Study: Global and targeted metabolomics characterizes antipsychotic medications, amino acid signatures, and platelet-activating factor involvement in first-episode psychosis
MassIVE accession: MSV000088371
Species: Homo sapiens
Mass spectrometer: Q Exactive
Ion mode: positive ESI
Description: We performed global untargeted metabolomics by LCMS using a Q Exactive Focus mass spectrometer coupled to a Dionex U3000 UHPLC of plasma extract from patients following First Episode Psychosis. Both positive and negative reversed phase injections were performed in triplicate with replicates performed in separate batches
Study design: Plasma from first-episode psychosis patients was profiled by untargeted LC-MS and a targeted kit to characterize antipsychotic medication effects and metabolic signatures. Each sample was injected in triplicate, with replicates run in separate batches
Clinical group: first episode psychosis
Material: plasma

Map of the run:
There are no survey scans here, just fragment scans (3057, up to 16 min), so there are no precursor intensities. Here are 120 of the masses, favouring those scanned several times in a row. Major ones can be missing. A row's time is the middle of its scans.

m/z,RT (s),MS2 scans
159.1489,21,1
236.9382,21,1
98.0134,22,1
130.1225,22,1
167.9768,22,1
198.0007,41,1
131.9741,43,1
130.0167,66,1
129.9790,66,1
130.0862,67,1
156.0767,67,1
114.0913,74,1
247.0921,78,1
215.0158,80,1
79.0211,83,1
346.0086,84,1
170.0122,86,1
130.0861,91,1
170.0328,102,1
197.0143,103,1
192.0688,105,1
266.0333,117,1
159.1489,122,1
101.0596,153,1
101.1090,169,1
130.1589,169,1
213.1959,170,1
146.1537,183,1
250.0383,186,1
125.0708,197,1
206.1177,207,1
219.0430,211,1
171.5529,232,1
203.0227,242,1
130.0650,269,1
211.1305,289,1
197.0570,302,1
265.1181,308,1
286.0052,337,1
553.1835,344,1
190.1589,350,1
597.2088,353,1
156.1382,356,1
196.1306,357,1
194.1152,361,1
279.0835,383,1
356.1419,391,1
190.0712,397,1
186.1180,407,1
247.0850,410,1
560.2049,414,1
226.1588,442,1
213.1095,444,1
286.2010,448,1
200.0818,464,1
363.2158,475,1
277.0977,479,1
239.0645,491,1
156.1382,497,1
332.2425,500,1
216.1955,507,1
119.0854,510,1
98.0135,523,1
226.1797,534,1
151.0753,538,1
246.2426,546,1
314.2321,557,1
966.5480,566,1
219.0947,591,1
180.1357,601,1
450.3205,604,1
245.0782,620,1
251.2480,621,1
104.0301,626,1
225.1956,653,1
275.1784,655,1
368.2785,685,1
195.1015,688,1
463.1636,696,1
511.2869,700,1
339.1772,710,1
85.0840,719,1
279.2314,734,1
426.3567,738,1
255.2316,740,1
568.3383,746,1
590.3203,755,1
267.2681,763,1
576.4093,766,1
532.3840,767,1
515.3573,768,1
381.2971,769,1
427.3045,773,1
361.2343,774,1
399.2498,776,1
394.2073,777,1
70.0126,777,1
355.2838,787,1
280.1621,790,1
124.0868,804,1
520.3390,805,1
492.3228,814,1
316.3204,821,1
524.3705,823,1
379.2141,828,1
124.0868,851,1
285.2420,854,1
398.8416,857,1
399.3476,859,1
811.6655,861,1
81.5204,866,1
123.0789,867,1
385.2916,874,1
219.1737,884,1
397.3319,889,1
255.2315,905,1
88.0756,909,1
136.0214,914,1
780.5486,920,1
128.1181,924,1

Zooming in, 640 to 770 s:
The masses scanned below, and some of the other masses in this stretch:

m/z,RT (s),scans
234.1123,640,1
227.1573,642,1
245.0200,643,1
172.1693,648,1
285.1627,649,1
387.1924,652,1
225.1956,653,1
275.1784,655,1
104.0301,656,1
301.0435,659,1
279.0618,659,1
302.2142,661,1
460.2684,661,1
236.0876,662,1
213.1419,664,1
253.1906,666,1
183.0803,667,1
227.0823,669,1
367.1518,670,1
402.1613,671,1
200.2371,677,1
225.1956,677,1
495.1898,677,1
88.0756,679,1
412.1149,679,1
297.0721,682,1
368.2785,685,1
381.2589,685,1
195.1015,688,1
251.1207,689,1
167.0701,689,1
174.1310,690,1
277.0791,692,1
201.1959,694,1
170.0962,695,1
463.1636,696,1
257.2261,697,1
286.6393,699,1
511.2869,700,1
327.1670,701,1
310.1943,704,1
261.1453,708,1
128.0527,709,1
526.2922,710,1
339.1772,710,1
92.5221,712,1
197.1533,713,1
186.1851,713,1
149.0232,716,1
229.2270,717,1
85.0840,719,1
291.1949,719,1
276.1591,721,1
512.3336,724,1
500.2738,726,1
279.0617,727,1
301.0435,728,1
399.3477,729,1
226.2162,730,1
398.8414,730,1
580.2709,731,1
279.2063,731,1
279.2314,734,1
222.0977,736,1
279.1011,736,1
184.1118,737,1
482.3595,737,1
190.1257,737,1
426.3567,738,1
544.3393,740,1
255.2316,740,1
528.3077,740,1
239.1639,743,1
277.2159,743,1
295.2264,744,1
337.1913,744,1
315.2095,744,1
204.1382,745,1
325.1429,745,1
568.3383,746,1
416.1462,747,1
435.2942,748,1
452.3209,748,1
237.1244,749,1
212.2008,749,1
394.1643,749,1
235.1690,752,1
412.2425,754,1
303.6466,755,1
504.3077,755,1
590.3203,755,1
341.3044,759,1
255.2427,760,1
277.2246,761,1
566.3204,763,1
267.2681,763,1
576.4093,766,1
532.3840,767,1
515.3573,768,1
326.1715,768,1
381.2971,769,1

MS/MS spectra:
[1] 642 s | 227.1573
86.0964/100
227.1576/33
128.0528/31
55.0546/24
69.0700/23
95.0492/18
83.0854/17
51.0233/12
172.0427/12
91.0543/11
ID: Fragments: 128.0528 C6H10NS+, 86.0964 C5H12N+. Tentatively N-cyclohexylpiperidine-1-carbothioamide, S=C(NC1CCCCC1)N1CCCCC1 (C12H22N2S, [M+H]+). Estimated probability 0.56.
Structure candidates for C12H22N2S [M+H]+, most likely first: N-cyclohexylpiperidine-1-carbothioamide, S=C(NC1CCCCC1)N1CCCCC1 56% | other 44%

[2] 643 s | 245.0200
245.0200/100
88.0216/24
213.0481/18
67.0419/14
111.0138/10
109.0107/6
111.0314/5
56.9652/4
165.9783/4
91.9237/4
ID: Formula candidates: C12H9N2S2+, score 0.85. If right, neutral C12H8N2S2, [M+H]+. Under C12H9N2S2+: assigned product ions: 213.0481 C12H9N2S+, 165.9783 C7H4NS2+, 109.0107 C6H5S+.

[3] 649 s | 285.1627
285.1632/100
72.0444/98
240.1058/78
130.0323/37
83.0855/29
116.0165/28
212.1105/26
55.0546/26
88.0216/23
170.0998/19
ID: Losses from the precursor: C2H7N to 240.1058. Peaks explained: 240.1058 C12H18NO2S+, 130.0323 C5H8NOS+, 72.0444 C3H6NO+. Tentative composition C14H25N2O2S+. Estimated probability 0.76.

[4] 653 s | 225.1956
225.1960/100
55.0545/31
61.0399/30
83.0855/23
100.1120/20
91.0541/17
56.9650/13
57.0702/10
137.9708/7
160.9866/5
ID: Assigned ions: 100.1120 C6H14N+, 91.0541 C7H7+, 83.0855 C6H11+, 55.0545 C4H7+. Tentatively Dicyclohexylurea, O=C(NC1CCCCC1)NC1CCCCC1 or a related isomer (C13H24N2O, [M+H]+). Estimated probability 0.60.
Structure candidates for C13H24N2O [M+H]+, most likely first: Dicyclohexylurea, O=C(NC1CCCCC1)NC1CCCCC1 25% | other 75%

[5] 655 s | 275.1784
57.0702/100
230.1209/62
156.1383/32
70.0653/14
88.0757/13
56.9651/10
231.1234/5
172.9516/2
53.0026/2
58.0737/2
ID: Losses from the precursor: C2H7N to 230.1209. Small ions: 156.1383 C9H18NO+, 88.0757 C4H10NO+, 70.0653 C4H8N+, 57.0702 C4H9+. Formula candidates: C13H27N2O2S+, score 0.83. If right, neutral C13H26N2O2S, [M+H]+.

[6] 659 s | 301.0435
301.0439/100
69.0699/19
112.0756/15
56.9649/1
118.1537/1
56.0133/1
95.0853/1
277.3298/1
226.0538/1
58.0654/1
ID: Small ions: 69.0699 C5H9+. Formula candidates: C13H14N2NaOS2+, score 0.17.

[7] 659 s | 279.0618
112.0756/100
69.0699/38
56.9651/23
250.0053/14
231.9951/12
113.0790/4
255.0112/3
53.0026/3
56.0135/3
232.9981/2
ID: Small ions: 69.0699 C5H9+.

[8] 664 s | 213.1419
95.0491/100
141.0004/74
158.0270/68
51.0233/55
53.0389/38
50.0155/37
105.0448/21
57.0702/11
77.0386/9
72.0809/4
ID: Small ions: 57.0702 C4H9+, 53.0389 C4H5+, 51.0233 C4H3+.

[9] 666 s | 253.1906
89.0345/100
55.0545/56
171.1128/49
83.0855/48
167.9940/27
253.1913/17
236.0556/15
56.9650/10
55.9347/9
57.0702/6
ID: Assigned ions: 171.1128 C8H15N2O2+, 89.0345 C2H5N2O2+, 83.0855 C6H11+, 57.0702 C4H9+, 55.0545 C4H7+. Tentatively N,N'-Dicyclohexyloxamide, O=C(NC1CCCCC1)C(=O)NC1CCCCC1 (C14H24N2O2, [M+H]+). Estimated probability 0.61. Class: Carboxylic acids and derivatives.
Structure candidates for C14H24N2O2 [M+H]+, most likely first: N,N'-Dicyclohexyloxamide, O=C(NC1CCCCC1)C(=O)NC1CCCCC1 61% | other 39%

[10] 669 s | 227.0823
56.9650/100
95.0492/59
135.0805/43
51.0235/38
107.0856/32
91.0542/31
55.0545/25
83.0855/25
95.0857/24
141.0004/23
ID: Small ions: 135.0805 C9H11O+, 107.0856 C8H11+, 95.0492 C6H7O+, 91.0542 C7H7+, 51.0235 C4H3+. Often a marker: 91.0542 (benzyl or tropylium); isomers are possible.

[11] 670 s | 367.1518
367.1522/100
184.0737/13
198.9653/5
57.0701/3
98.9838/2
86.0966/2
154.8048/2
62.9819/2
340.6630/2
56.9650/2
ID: Small ions: 86.0966 C5H12N+, 57.0701 C4H9+.

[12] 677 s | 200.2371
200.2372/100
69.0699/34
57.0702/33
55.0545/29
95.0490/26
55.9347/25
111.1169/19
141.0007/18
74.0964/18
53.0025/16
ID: Assigned product ions: 74.0964 C4H12N+, 69.0699 C5H9+, 57.0702 C4H9+, 55.0545 C4H7+. Tentative composition C13H30N+.

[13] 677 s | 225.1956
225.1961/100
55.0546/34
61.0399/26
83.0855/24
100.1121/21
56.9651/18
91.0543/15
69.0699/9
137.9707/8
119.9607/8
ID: Tentatively Dicyclohexylurea, O=C(NC1CCCCC1)NC1CCCCC1 or a related isomer (C13H24N2O, [M+H]+). Estimated probability 0.59.
Structure candidates for C13H24N2O [M+H]+, most likely first: Dicyclohexylurea, O=C(NC1CCCCC1)NC1CCCCC1 24% | other 76%

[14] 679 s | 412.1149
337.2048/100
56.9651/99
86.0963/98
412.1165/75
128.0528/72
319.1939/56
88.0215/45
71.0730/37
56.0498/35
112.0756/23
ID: Small ions: 112.0756 C6H10NO+, 86.0963 C5H12N+, 56.0498 C3H6N+.

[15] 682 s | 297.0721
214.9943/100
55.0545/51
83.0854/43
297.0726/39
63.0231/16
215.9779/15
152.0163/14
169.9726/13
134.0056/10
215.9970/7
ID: Tentatively N-cyclohexyl-1,3-benzothiazole-2-sulfonamide, O=S(=O)(NC1CCCCC1)c1nc2ccccc2s1 (C13H16N2O2S2, [M+H]+). Estimated probability 0.55. Class: Benzothiazoles.
Structure candidates for C13H16N2O2S2 [M+H]+, most likely first: N-cyclohexyl-1,3-benzothiazole-2-sulfonamide, O=S(=O)(NC1CCCCC1)c1nc2ccccc2s1 55% | other 45%

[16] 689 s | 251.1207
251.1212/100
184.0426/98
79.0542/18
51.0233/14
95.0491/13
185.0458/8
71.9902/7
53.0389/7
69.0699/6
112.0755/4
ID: Small ions: 95.0491 C6H7O+, 79.0542 C6H7+, 69.0699 C5H9+, 53.0389 C4H5+, 51.0233 C4H3+.

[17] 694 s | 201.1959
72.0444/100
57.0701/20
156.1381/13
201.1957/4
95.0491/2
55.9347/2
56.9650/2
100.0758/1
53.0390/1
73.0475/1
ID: Losses from the precursor: C2H7N to 156.1381. Assigned ions: 72.0444 C3H6NO+, 57.0701 C4H9+. [M+H]+ of C11H24N2O, probably 1,1-dibutyl-3,3-dimethylurea, CCCCN(CCCC)C(=O)N(C)C. Estimated probability 0.77. Class: Organic carbonic acids and derivatives.
Structure candidates for C11H24N2O [M+H]+, most likely first: 1,1-dibutyl-3,3-dimethylurea, CCCCN(CCCC)C(=O)N(C)C 77% | other 23%

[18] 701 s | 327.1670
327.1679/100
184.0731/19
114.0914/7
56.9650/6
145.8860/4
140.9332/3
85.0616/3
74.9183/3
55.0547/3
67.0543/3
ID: Small ions: 114.0914 C6H12NO+, 67.0543 C5H7+, 55.0547 C4H7+.

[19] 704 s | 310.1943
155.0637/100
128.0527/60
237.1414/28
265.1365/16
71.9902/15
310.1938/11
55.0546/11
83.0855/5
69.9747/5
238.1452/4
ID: Losses from the precursor: C2H7N to 265.1365. Tentative composition C16H28N3OS+. Estimated probability 0.67.

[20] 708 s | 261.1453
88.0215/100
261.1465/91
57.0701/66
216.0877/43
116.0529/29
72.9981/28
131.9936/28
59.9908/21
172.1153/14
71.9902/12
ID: Losses from the precursor: C2H7N to 216.0877. Formula candidates: C12H25N2S2+, score 0.77. If right, neutral C12H24N2S2, [M+H]+. Under C12H25N2S2+: assigned ions: 216.0877 C10H18NS2+, 116.0529 C5H10NS+, 88.0215 C3H6NS+, 57.0701 C4H9+.

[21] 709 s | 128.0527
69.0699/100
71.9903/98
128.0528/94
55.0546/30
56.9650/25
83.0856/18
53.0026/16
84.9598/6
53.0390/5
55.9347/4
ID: Losses from the precursor: C4H8 to 71.9903. Peaks explained: 71.9903 C2H2NS+, 69.0699 C5H9+, 55.0546 C4H7+, 53.0390 C4H5+. Composition C6H10NS+; not identified further. Estimated probability 1.00. Class: Isothiocyanates.

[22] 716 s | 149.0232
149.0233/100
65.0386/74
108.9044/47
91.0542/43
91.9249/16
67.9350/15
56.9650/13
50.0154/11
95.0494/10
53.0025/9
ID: Tentative composition C8H5O3+. The call may need more than this one scan.

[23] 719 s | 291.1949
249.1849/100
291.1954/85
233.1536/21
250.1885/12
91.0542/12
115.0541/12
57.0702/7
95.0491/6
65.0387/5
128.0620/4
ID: Composition C18H27O3+; not identified further. Estimated probability 0.98.
Structure candidates for C18H26O3 [M+H]+, most likely first: 1-(3,5-ditert-butyl-4-hydroxyphenyl)butane-1,3-dione, CC(=O)CC(=O)c1cc(C(C)(C)C)c(O)c(C(C)(C)C)c1 18% | prop-2-enyl 3,5-ditert-butyl-4-hydroxybenzoate, C=CCOC(=O)c1cc(C(C)(C)C)c(O)c(C(C)(C)C)c1 4% | CC(=O)Oc1c(C(C)(C)C)cc(C(C)=O)cc1C(C)(C)C (in silico) 3% | other 75%

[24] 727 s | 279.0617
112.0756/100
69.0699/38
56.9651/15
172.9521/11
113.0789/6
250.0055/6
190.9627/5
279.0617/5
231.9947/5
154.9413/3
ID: Formula candidates: C13H15N2OS2+, score 0.54. If right, neutral C13H14N2OS2, [M+H]+. Under C13H15N2OS2+: peaks explained: 112.0756 C6H10NO+, 69.0699 C5H9+.

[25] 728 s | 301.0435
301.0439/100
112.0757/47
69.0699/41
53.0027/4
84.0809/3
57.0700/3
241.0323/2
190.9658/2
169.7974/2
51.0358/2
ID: Small ions: 84.0809 C5H10N+, 69.0699 C5H9+, 57.0700 C4H9+. Formula candidates: C7H14N2O9P+, score 0.10.

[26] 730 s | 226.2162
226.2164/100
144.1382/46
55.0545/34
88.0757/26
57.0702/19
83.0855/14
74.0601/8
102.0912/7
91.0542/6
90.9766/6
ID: C14H28NO+; most likely C14H27NO as [M+H]+. No structure assigned. Estimated probability 0.95.
Structure candidates for C14H27NO [M+H]+, most likely first: N-cyclohexyloctanamide, CCCCCCCC(=O)NC1CCCCC1 48% | other 52%

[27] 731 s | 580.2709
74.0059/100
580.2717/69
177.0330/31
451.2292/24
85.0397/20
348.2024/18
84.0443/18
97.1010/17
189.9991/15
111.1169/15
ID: Fragments: 451.2292 C20H39N2O5S2+, 74.0059 C2H4NS+. C25H46N3O8S2+; most likely C25H45N3O8S2 as [M+H]+. No structure assigned. Estimated probability 0.96.
Structure candidates for C25H45N3O8S2 [M+H]+, most likely first: CCCCCCCCCCCCOC(=O)CCSSCC(NC(=O)CCC(N)C(=O)O)C(=O)NCC(=O)O (in silico) 19% | other 81%

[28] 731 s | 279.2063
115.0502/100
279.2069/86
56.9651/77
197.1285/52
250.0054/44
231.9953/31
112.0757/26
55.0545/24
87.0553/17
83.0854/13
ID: Tentative composition C16H27N2O2+. Estimated probability 0.70.
Structure candidates for C16H26N2O2 [M+H]+, most likely first: 1,3-dicyclohexyl-5-methylimidazolidine-2,4-dione, CC1C(=O)N(C2CCCCC2)C(=O)N1C1CCCCC1 31% | 1,4-dicyclohexylpiperazine-2,3-dione, O=C1C(=O)N(C2CCCCC2)CCN1C1CCCCC1 16% | 1,4-dicyclohexylpiperazine-2,5-dione, O=C1CN(C2CCCCC2)C(=O)CN1C1CCCCC1 3% | other 50%

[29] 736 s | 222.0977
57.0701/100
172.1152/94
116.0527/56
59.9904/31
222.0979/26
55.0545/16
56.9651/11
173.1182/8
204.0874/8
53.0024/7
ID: Assigned ions: 204.0874 C9H18NS2+, 172.1152 C9H18NS+, 116.0527 C5H10NS+, 59.9904 CH2NS+, 57.0701 C4H9+, 55.0545 C4H7+. Tentatively hydroxy N,N-dibutylcarbamodithioate, CCCCN(CCCC)C(=S)SO (C9H19NOS2, [M+H]+). Estimated probability 0.59. Class: Organonitrogen compounds.
Structure candidates for C9H19NOS2 [M+H]+, most likely first: hydroxy N,N-dibutylcarbamodithioate, CCCCN(CCCC)C(=S)SO 59% | other 41%

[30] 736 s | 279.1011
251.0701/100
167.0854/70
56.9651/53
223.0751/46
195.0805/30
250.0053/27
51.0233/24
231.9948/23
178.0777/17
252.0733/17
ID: Losses from the precursor: C2H4 to 251.0701. Tentatively 2-ethoxy-3-phenylnaphthalene-1,4-dione, CCOC1=C(c2ccccc2)C(=O)c2ccccc2C1=O (C18H14O3, [M+H]+). Estimated probability 0.51.
Structure candidates for C18H14O3 [M+H]+, most likely first: 2-ethoxy-3-phenylnaphthalene-1,4-dione, CCOC1=C(c2ccccc2)C(=O)c2ccccc2C1=O 51% | 2-ethoxy-6-phenylnaphthalene-1,4-dione, CCOC1=CC(=O)c2cc(-c3ccccc3)ccc2C1=O 5% | 2-ethoxy-5-phenylnaphthalene-1,4-dione, CCOC1=CC(=O)c2c(cccc2-c2ccccc2)C1=O 4% | other 40%

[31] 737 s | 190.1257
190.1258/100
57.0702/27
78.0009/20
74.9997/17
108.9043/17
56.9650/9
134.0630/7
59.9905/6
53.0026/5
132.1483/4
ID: Losses from the precursor: C4H8 to 134.0630. Tentative composition C9H20NOS+. The call may need more than this one scan. Estimated probability 0.84.

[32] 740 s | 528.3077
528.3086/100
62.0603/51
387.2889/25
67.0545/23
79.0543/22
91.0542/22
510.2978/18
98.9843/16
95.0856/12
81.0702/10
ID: Composition C27H47NO7P+; not identified further. Estimated probability 1.00. Class: Glycerophospholipids.

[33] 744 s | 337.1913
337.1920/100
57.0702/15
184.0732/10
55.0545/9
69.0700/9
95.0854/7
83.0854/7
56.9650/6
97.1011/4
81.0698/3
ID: Small ions: 95.0854 C7H11+, 83.0854 C6H11+, 69.0700 C5H9+, 57.0702 C4H9+, 55.0545 C4H7+.

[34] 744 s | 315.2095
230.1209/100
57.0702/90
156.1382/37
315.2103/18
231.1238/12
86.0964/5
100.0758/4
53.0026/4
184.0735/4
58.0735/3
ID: Small ions: 156.1382 C9H18NO+, 57.0702 C4H9+. Formula candidates: C16H31N2O2S+, score 0.80. If right, neutral C16H30N2O2S, [M+H]+.

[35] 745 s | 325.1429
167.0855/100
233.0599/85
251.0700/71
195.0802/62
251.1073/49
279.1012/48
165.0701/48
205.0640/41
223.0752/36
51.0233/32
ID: Tentative composition C20H21O4+. Estimated probability 0.68.

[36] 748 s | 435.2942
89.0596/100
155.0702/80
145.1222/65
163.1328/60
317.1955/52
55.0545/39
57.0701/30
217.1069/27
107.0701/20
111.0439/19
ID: Fragment formulas: 163.1328 C8H19O3+, 155.0702 C8H11O3+, 145.1222 C8H17O2+, 89.0596 C4H9O2+. Neutral formula C22H42O8 ([M+H]+); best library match Bis[2-(2-butoxyethoxy)ethyl] hexandioate, SMILES C(CCCC(=O)OCCOCCOCCCC)C(=O)OCCOCCOCCCC. Stereochemistry is not determined.

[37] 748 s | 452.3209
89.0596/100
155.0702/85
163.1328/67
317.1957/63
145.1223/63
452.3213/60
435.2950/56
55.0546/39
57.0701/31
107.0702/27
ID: Appears at about the same time as scan 36, and together they fit one molecule, C22H42O8, as [M+H]+ there and [M+NH4]+ here. Losses from the precursor: NH3 to 435.2950. Assigned ions: 163.1328 C8H19O3+, 155.0702 C8H11O3+, 89.0596 C4H9O2+. Tentatively Bis[2-(2-butoxyethoxy)ethyl] hexandioate, CCCCOCCOCCOC(=O)CCCCC(=O)OCCOCCOCCCC (C22H42O8, [M+NH4]+). Estimated probability 0.63.
Structure candidates for C22H42O8 [M+NH4]+, most likely first: Bis[2-(2-butoxyethoxy)ethyl] hexandioate, CCCCOCCOCCOC(=O)CCCCC(=O)OCCOCCOCCCC 63% | bis[2-[2-(2-methylpropoxy)ethoxy]ethyl] hexanedioate, CC(C)COCCOCCOC(=O)CCCCC(=O)OCCOCCOCC(C)C 5% | other 32%

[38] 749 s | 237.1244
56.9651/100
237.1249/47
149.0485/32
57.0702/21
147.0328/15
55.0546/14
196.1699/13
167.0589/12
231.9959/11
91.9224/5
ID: Tentative composition C12H22KO2+. This ion alone may not settle the call. Much of the strong signal is not assigned to this ion.

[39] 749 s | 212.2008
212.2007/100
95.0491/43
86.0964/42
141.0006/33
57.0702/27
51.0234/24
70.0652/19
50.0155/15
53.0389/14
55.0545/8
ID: Fragments: 95.0491 C6H7O+, 86.0964 C5H12N+. Tentative composition C13H26NO+. Estimated probability 0.67.

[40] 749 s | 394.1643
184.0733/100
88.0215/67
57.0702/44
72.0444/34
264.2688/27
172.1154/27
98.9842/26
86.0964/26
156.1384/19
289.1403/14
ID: Small ions: 156.1384 C9H18NO+, 86.0964 C5H12N+, 72.0444 C3H6NO+, 57.0702 C4H9+.

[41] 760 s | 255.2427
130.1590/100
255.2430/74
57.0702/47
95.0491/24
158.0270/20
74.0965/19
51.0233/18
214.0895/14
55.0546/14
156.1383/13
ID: Assigned ions: 130.1590 C8H20N+, 95.0491 C6H7O+, 74.0965 C4H12N+, 57.0702 C4H9+. C15H31N2O+; most likely C15H30N2O as [M+H]+. No structure assigned. Estimated probability 0.90.
Structure candidates for C15H30N2O [M+H]+, most likely first: 1,1-dibutyl-3-cyclohexylurea, CCCCN(CCCC)C(=O)NC1CCCCC1 45% | 3-cyclohexyl-1,1-bis(2-methylpropyl)urea, CC(C)CN(CC(C)C)C(=O)NC1CCCCC1 7% | 1,1-dibutyl-3-[(E)-3,3-dimethylbut-1-enyl]urea, CCCCN(CCCC)C(=O)NC=CC(C)(C)C 4% | other 44%

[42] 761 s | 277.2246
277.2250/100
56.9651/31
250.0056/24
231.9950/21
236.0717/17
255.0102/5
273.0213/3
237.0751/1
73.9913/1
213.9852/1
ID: Appears at about the same time as scan 41, and together they fit one molecule, C15H30N2O, as [M+H]+ there and [M+Na]+ here. The ion is then C15H30N2NaO+.

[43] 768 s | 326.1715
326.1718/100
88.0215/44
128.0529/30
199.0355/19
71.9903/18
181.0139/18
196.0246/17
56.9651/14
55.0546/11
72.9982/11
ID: Small ions: 55.0546 C4H7+. Formula candidates: C16H28N3S2+, score 0.31.

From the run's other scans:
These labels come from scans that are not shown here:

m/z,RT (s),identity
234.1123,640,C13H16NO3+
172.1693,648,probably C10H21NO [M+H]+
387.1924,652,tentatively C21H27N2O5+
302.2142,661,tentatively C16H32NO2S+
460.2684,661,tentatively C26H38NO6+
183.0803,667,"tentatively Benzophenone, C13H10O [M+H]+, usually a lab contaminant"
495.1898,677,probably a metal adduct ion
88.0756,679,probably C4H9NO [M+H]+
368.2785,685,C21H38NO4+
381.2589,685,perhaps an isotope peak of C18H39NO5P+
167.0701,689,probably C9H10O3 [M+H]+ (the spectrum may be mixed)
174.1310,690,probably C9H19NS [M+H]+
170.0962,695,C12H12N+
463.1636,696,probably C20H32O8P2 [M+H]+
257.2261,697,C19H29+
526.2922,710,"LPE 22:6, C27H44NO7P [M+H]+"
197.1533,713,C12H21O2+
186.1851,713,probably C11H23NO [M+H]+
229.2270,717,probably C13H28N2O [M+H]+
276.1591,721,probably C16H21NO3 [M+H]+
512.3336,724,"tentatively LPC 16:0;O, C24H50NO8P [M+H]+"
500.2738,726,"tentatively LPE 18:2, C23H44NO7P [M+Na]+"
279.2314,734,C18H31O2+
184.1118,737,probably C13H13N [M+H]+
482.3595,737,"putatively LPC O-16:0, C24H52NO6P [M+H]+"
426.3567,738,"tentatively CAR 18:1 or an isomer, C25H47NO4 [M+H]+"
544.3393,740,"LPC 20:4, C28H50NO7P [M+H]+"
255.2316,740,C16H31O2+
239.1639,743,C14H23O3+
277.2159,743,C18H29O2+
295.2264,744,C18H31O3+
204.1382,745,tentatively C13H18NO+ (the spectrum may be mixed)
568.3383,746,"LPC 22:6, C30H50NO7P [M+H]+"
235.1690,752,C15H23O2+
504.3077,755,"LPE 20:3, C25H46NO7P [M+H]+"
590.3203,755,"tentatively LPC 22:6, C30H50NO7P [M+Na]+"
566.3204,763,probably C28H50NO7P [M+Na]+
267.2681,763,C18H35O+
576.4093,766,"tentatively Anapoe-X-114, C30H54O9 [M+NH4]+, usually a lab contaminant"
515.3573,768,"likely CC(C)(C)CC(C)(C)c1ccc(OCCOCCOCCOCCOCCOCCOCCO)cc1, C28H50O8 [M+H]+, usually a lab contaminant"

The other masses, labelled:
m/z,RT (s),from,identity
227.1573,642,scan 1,"tentatively N-cyclohexylpiperidine-1-carbothioamide, C12H22N2S [M+H]+"
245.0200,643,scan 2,unknown
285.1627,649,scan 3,tentatively C14H25N2O2S+
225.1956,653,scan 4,"tentatively Dicyclohexylurea or an isomer, C13H24N2O [M+H]+, usually a lab contaminant"
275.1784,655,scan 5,unknown
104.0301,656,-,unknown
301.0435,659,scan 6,unknown
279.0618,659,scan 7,unknown
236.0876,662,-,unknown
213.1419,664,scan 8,unknown
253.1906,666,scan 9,"tentatively N,N'-Dicyclohexyloxamide, C14H24N2O2 [M+H]+"
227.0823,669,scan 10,unknown
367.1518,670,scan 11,unknown
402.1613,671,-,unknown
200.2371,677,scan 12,tentatively C13H30N+
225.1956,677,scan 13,"tentatively Dicyclohexylurea or an isomer, C13H24N2O [M+H]+, usually a lab contaminant"
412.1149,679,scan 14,unknown
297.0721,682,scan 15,"tentatively N-cyclohexyl-1,3-benzothiazole-2-sulfonamide, C13H16N2O2S2 [M+H]+, usually a lab contaminant"
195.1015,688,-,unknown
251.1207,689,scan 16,unknown
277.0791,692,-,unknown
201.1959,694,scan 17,"likely 1,1-dibutyl-3,3-dimethylurea, C11H24N2O [M+H]+"
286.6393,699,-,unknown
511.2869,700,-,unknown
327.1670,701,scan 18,unknown
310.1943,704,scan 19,tentatively C16H28N3OS+
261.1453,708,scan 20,unknown
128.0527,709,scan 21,C6H10NS+
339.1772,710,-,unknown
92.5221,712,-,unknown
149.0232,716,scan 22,tentatively C8H5O3+
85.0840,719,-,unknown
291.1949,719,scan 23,C18H27O3+
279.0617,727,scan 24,unknown
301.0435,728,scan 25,unknown
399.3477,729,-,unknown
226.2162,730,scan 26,probably C14H27NO [M+H]+
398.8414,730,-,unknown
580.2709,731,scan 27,probably C25H45N3O8S2 [M+H]+
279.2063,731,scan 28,tentatively C16H27N2O2+
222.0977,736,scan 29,"tentatively hydroxy N,N-dibutylcarbamodithioate, C9H19NOS2 [M+H]+, usually a lab contaminant"
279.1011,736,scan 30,"tentatively 2-ethoxy-3-phenylnaphthalene-1,4-dione, C18H14O3 [M+H]+"
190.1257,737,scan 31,tentatively C9H20NOS+
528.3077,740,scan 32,C27H47NO7P+
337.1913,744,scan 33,unknown
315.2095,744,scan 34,unknown
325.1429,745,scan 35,tentatively C20H21O4+
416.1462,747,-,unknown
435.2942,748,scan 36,"putatively Bis[2-(2-butoxyethoxy)ethyl] hexandioate, C22H42O8 [M+H]+, usually a lab contaminant"
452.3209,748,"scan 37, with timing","probably [M+NH4]+ of the molecule that gives 435.2942 (putatively Bis[2-(2-butoxyethoxy)ethyl] hexandioate), usually a lab contaminant"
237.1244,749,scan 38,tentatively C12H22KO2+ (the spectrum may be mixed)
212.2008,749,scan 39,tentatively C13H26NO+
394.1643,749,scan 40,unknown
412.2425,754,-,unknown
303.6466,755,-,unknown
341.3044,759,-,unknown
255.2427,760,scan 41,probably C15H30N2O [M+H]+
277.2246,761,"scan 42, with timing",probably [M+Na]+ of the molecule that gives 255.2427 (C15H30N2O)
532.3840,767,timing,"probably [M+NH4]+ of the molecule that gives 515.3573 (C28H50O8), usually a lab contaminant"
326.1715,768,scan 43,unknown
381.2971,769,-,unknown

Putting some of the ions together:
- At 748 s, 2 masses probably come from one molecule, putatively Bis[2-(2-butoxyethoxy)ethyl] hexandioate (C22H42O8), usually a lab contaminant: 435.2942 [M+H]+ and 452.3209 [M+NH4]+.
- At 760 s, 2 masses probably come from one molecule, C15H30N2O: 255.2427 [M+H]+ and 277.2246 [M+Na]+.
- At 768 s, 2 masses probably come from one molecule, likely CC(C)(C)CC(C)(C)c1ccc(OCCOCCOCCOCCOCCOCCOCCO)cc1 (C28H50O8), usually a lab contaminant: 515.3573 [M+H]+ and 532.3840 [M+NH4]+.